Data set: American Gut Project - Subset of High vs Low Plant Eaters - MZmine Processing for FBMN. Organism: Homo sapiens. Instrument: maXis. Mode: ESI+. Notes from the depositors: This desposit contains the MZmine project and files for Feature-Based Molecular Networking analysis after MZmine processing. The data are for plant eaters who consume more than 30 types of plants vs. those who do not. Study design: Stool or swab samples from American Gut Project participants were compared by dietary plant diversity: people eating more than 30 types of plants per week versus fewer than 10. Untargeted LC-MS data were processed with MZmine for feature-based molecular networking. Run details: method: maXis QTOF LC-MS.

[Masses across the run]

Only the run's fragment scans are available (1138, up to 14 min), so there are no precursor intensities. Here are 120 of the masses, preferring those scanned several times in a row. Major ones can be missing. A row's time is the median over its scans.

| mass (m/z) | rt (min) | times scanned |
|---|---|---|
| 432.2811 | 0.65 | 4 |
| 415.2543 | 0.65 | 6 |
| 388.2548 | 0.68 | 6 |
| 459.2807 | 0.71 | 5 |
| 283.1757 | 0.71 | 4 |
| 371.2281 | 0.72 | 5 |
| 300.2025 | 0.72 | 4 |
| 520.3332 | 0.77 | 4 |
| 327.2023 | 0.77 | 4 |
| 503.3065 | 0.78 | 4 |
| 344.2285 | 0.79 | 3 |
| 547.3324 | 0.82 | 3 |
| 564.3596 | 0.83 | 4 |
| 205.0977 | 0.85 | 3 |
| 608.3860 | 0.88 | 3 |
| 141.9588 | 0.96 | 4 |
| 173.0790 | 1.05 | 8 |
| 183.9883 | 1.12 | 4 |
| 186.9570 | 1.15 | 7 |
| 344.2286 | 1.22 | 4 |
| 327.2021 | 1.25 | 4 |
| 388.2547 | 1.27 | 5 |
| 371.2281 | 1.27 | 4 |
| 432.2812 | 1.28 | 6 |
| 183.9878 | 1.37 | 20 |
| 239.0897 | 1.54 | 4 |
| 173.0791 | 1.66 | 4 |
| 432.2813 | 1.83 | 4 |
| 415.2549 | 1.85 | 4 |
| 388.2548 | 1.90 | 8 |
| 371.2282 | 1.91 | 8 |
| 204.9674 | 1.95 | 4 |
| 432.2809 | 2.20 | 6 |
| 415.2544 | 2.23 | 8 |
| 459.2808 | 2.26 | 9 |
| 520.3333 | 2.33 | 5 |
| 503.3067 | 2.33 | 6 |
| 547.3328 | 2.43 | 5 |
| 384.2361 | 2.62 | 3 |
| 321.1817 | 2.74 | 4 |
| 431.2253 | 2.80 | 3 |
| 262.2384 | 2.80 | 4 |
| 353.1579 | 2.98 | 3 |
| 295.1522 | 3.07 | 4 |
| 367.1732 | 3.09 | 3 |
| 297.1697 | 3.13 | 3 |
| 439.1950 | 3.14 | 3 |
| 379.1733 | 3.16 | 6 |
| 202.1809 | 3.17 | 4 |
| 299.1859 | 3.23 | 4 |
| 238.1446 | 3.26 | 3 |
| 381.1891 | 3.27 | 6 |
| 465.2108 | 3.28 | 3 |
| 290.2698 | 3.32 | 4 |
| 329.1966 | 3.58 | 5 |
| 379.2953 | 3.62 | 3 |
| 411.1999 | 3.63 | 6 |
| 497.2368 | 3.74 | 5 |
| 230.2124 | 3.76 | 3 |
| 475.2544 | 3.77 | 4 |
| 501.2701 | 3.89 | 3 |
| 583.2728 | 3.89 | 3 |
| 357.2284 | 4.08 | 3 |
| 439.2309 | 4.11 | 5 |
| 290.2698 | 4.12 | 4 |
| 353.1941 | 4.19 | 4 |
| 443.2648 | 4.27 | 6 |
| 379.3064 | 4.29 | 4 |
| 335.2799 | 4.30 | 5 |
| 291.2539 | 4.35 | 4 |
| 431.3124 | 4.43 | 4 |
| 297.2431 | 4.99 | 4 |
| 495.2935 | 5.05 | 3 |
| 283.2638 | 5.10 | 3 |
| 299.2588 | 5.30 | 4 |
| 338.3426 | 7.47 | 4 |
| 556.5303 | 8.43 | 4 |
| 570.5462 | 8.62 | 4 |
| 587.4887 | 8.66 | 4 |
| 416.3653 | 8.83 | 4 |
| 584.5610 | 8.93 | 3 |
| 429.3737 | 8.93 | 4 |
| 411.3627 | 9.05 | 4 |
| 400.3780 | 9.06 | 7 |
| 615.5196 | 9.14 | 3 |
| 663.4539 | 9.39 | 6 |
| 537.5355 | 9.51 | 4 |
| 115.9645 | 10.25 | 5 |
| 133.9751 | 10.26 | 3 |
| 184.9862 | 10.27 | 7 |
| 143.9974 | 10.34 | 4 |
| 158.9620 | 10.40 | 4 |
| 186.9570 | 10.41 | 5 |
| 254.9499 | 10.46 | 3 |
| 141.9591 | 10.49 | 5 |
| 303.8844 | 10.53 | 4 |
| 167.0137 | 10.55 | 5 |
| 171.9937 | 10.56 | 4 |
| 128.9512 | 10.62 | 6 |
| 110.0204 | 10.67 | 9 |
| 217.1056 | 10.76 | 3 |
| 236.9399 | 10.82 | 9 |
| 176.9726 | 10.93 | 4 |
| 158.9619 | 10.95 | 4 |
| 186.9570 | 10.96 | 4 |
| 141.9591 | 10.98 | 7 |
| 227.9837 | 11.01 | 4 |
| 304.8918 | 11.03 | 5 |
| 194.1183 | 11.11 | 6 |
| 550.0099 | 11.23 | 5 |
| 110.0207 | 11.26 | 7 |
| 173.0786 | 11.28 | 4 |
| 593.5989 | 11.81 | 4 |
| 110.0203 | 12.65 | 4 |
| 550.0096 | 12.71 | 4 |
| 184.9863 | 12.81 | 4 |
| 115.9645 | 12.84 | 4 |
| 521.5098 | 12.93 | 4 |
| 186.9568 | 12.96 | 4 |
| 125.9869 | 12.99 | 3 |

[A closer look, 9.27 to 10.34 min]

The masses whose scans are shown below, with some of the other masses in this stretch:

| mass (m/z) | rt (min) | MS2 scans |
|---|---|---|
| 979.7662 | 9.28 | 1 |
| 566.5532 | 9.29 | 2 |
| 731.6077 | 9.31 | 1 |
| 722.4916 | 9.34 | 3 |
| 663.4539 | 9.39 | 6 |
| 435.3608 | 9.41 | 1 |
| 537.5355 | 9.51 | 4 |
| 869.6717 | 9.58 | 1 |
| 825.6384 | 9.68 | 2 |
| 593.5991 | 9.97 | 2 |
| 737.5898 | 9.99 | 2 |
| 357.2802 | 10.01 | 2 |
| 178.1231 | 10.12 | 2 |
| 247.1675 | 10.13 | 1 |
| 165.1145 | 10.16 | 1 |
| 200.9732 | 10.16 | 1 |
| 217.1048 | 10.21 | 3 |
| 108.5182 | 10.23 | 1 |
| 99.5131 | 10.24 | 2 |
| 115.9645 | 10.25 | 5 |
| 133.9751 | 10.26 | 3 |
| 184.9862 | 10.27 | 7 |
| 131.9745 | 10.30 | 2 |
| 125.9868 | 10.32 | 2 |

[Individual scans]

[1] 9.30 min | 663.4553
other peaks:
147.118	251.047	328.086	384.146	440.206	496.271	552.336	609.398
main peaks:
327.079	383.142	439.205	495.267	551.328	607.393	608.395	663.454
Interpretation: C42H63O4P, seen as [M+H]+. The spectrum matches Tris(2,4-di-tert-butylphenyl)phosphate, CC(C)(C)c1ccc(OP(=O)(Oc2ccc(C(C)(C)C)cc2C(C)(C)C)Oc2ccc(C(C)(C)C)cc2C(C)(C)C)c(C(C)(C)C)c1 (MSI level 2).
Peaks: 663.454 C42H64O4P+ precursor; 607.393 C38H56O4P+ (loss of C4H8); 551.328 C34H48O4P+; 495.267 C30H40O4P+; 439.205 C26H32O4P+; 383.142 C22H24O4P+; 327.079 C18H16O4P+

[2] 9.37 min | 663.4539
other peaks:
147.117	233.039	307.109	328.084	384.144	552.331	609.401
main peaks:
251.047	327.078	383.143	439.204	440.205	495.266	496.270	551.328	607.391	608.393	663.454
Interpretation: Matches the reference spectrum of Tris(2,4-di-tert-butylphenyl)phosphate. Formula C42H63O4P, ion [M+H]+, structure CC(C)(C)c1ccc(OP(=O)(Oc2ccc(C(C)(C)C)cc2C(C)(C)C)Oc2ccc(C(C)(C)C)cc2C(C)(C)C)c(C(C)(C)C)c1. Isomers are not excluded. Belongs to Organic acids and derivatives > Organic phosphoric acids and derivatives.
Peaks: 663.454 C42H64O4P+ precursor; 607.391 C38H56O4P+ (loss of C4H8); 551.328 C34H48O4P+; 495.266 C30H40O4P+; 439.204 C26H32O4P+; 383.143 C22H24O4P+; 327.078 C18H16O4P+

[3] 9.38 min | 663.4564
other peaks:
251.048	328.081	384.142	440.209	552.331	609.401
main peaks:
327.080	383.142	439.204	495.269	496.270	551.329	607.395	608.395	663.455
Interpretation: Putatively Tris(2,4-di-tert-butylphenyl)phosphate (C42H63O4P, [M+H]+): CC(C)(C)c1ccc(OP(=O)(Oc2ccc(C(C)(C)C)cc2C(C)(C)C)Oc2ccc(C(C)(C)C)cc2C(C)(C)C)c(C(C)(C)C)c1.
Peaks: 663.455 C42H64O4P+ precursor; 607.395 C38H56O4P+ (loss of C4H8); 551.329 C34H48O4P+; 495.269 C30H40O4P+; 439.204 C26H32O4P+; 383.142 C22H24O4P+

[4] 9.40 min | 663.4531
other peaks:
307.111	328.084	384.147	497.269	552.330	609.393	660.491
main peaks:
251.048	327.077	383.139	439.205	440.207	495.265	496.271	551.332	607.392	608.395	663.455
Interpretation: Likely Tris(2,4-di-tert-butylphenyl)phosphate, CC(C)(C)c1ccc(OP(=O)(Oc2ccc(C(C)(C)C)cc2C(C)(C)C)Oc2ccc(C(C)(C)C)cc2C(C)(C)C)c(C(C)(C)C)c1 (C42H63O4P, [M+H]+). Likely class: Organic phosphoric acids and derivatives.
Ranked candidates for C42H63O4P [M+H]+: Tris(2,4-di-tert-butylphenyl)phosphate, CC(C)(C)c1ccc(OP(=O)(Oc2ccc(C(C)(C)C)cc2C(C)(C)C)Oc2ccc(C(C)(C)C)cc2C(C)(C)C)c(C(C)(C)C)c1: 0.80; something else: 0.20
Peaks: 663.455 C42H64O4P+ precursor; 607.392 C38H56O4P+ (loss of C4H8); 551.332 C34H48O4P+; 495.265 C30H40O4P+; 439.205 C26H32O4P+; 327.077 C18H16O4P+; 251.048 C12H12O4P+

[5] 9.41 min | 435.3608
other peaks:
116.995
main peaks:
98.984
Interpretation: Ion C24H52O4P+, likely [M+H]+ of C24H51O4P; structure open.
Peaks: 98.984 H4O4P+

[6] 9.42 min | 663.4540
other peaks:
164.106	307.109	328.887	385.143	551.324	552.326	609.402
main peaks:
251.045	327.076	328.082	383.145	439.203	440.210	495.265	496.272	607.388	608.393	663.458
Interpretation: Composition C42H64O4P+; not identified further. A better scan would help confirm this.

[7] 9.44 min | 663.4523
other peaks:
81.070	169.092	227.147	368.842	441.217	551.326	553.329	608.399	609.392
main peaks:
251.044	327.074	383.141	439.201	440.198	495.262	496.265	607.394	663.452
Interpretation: Ion C42H64O4P+, likely [M+H]+ of C42H63O4P; structure open.

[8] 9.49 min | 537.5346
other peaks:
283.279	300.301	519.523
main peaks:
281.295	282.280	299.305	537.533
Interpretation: Tentatively N-[2-(hexadecanoylamino)ethyl]hexadecanamide, CCCCCCCCCCCCCCCC(=O)NCCNC(=O)CCCCCCCCCCCCCCC or a related isomer (C34H68N2O2, [M+H]+).
Peaks: 537.533 C34H69N2O2+ precursor; 299.305 C18H39N2O+; 282.280 C18H36NO+; 281.295 C18H37N2+

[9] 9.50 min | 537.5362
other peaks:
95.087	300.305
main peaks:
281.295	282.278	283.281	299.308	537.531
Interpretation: Tentatively N-[2-(hexadecanoylamino)ethyl]hexadecanamide, CCCCCCCCCCCCCCCC(=O)NCCNC(=O)CCCCCCCCCCCCCCC or a related isomer (C34H68N2O2, [M+H]+). Likely class: Fatty Acyls. A better scan would help confirm this.
Peaks: 537.531 C34H69N2O2+ precursor; 282.278 C18H36NO+; 281.295 C18H37N2+

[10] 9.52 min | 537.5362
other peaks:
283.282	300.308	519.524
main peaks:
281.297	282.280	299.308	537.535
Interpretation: Tentatively N-[2-(hexadecanoylamino)ethyl]hexadecanamide, CCCCCCCCCCCCCCCC(=O)NCCNC(=O)CCCCCCCCCCCCCCC or a related isomer (C34H68N2O2, [M+H]+). Likely class: Fatty Acyls.
Peaks: 537.535 C34H69N2O2+ precursor; 519.524 C34H67N2O+ (loss of H2O); 299.308 C18H39N2O+; 282.280 C18H36NO+; 281.297 C18H37N2+

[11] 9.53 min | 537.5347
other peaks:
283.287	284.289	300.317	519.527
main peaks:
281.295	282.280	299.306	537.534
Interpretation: Tentatively N-[2-(hexadecanoylamino)ethyl]hexadecanamide, CCCCCCCCCCCCCCCC(=O)NCCNC(=O)CCCCCCCCCCCCCCC or a related isomer (C34H68N2O2, [M+H]+). Likely class: Fatty Acyls.
Peaks: 537.534 C34H69N2O2+ precursor; 519.527 C34H67N2O+ (loss of H2O); 299.306 C18H39N2O+; 282.280 C18H36NO+; 281.295 C18H37N2+

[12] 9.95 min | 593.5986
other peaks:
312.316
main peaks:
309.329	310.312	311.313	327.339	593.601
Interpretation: Tentatively CCCCCCCCCCCCCCCCCC(=O)NCCNC(=O)CCCCCCCCCCCCCCCCC or a related isomer (C38H76N2O2, [M+H]+). Likely class: Fatty Acyls.
Ranked candidates for C38H76N2O2 [M+H]+: CCCCCCCCCCCCCCCCCC(=O)NCCNC(=O)CCCCCCCCCCCCCCCCC: 0.44; something else: 0.56
Peaks: 593.601 C38H77N2O2+ precursor; 327.339 C20H43N2O+; 310.312 C20H40NO+; 309.329 C20H41N2+

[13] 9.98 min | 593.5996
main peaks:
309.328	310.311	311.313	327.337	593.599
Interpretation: Tentatively CCCCCCCCCCCCCCCCCC(=O)NCCNC(=O)CCCCCCCCCCCCCCCCC or a related isomer (C38H76N2O2, [M+H]+).
Ranked candidates for C38H76N2O2 [M+H]+: CCCCCCCCCCCCCCCCCC(=O)NCCNC(=O)CCCCCCCCCCCCCCCCC: 0.44; something else: 0.56
Peaks: 593.599 C38H77N2O2+ precursor; 327.337 C20H43N2O+; 310.311 C20H40NO+; 309.328 C20H41N2+

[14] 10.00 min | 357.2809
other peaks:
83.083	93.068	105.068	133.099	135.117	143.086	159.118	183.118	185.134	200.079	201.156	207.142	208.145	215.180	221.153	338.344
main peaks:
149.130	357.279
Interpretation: Tentative composition C24H37O2+. A better scan would help confirm this.

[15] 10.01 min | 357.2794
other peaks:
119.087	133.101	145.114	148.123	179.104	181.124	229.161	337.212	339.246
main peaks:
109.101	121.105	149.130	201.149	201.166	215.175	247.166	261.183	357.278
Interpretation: Tentative composition C24H37O2+.

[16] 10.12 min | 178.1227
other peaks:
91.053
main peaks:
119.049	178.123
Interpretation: Composition C11H16NO+; not identified further.
Peaks: 178.123 C11H16NO+ precursor; 119.049 C8H7O+ (loss of C3H9N)

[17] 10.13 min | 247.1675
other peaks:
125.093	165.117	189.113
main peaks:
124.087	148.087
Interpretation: Tentative composition C12H19N6+. A better scan would help confirm this.
Peaks: 148.087 C8H10N3+ (loss of C4H9N3); 124.087 C6H10N3+

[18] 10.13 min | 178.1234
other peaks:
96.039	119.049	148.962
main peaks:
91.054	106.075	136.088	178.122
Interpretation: Composition C11H16NO+; not identified further. A better scan would help confirm this.

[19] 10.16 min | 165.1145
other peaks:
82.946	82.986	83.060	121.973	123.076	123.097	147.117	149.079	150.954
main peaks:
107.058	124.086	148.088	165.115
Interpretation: Tentative composition C8H13N4+. A better scan would help confirm this.

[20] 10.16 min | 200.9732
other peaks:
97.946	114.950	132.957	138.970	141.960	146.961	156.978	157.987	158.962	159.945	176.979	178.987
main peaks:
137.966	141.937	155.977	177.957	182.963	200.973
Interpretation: Reads as inorganic or metal-containing ion.

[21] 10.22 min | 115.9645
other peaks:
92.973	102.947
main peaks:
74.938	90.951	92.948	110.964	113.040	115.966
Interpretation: Reads as inorganic or metal-containing ion.

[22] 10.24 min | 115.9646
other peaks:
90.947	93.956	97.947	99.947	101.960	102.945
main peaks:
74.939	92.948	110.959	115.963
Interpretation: Reads as inorganic or metal-containing ion.

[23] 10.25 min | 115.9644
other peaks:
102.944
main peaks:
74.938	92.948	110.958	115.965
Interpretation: Reads as inorganic or metal-containing ion.

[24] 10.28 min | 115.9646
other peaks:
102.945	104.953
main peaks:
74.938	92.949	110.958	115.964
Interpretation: Reads as inorganic or metal-containing ion.

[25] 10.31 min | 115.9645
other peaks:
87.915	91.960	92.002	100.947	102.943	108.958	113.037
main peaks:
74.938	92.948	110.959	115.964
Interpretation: Reads as inorganic or metal-containing ion.

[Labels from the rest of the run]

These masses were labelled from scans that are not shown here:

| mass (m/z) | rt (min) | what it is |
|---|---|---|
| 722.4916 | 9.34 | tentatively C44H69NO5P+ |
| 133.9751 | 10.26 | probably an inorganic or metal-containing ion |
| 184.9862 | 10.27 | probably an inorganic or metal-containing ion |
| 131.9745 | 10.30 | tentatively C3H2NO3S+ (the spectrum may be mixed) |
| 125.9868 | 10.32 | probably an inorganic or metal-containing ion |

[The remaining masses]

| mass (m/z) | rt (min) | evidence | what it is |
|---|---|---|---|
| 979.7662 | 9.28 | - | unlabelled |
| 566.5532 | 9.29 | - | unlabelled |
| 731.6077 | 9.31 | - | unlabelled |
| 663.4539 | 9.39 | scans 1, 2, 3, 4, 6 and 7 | putatively Tris(2,4-di-tert-butylphenyl)phosphate, C42H63O4P [M+H]+, usually a lab contaminant |
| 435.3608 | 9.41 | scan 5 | probably C24H51O4P [M+H]+ |
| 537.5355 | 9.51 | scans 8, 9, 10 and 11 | tentatively N-[2-(hexadecanoylamino)ethyl]hexadecanamide or an isomer, C34H68N2O2 [M+H]+, usually a lab contaminant |
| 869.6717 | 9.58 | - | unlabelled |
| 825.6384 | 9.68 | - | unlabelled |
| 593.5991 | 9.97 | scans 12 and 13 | tentatively CCCCCCCCCCCCCCCCCC(=O)NCCNC(=O)CCCCCCCCCCCCCCCCC or an isomer, C38H76N2O2 [M+H]+, usually a lab contaminant |
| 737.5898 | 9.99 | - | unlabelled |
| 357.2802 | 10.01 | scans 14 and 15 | tentatively C24H37O2+ |
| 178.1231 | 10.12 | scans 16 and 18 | C11H16NO+ |
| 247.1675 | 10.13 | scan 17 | tentatively C12H19N6+ |
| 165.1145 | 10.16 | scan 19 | tentatively C8H13N4+ |
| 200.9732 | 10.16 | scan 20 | probably an inorganic or metal-containing ion |
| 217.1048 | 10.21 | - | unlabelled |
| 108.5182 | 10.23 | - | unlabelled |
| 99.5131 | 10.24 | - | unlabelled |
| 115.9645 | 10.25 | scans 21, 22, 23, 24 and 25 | probably an inorganic or metal-containing ion |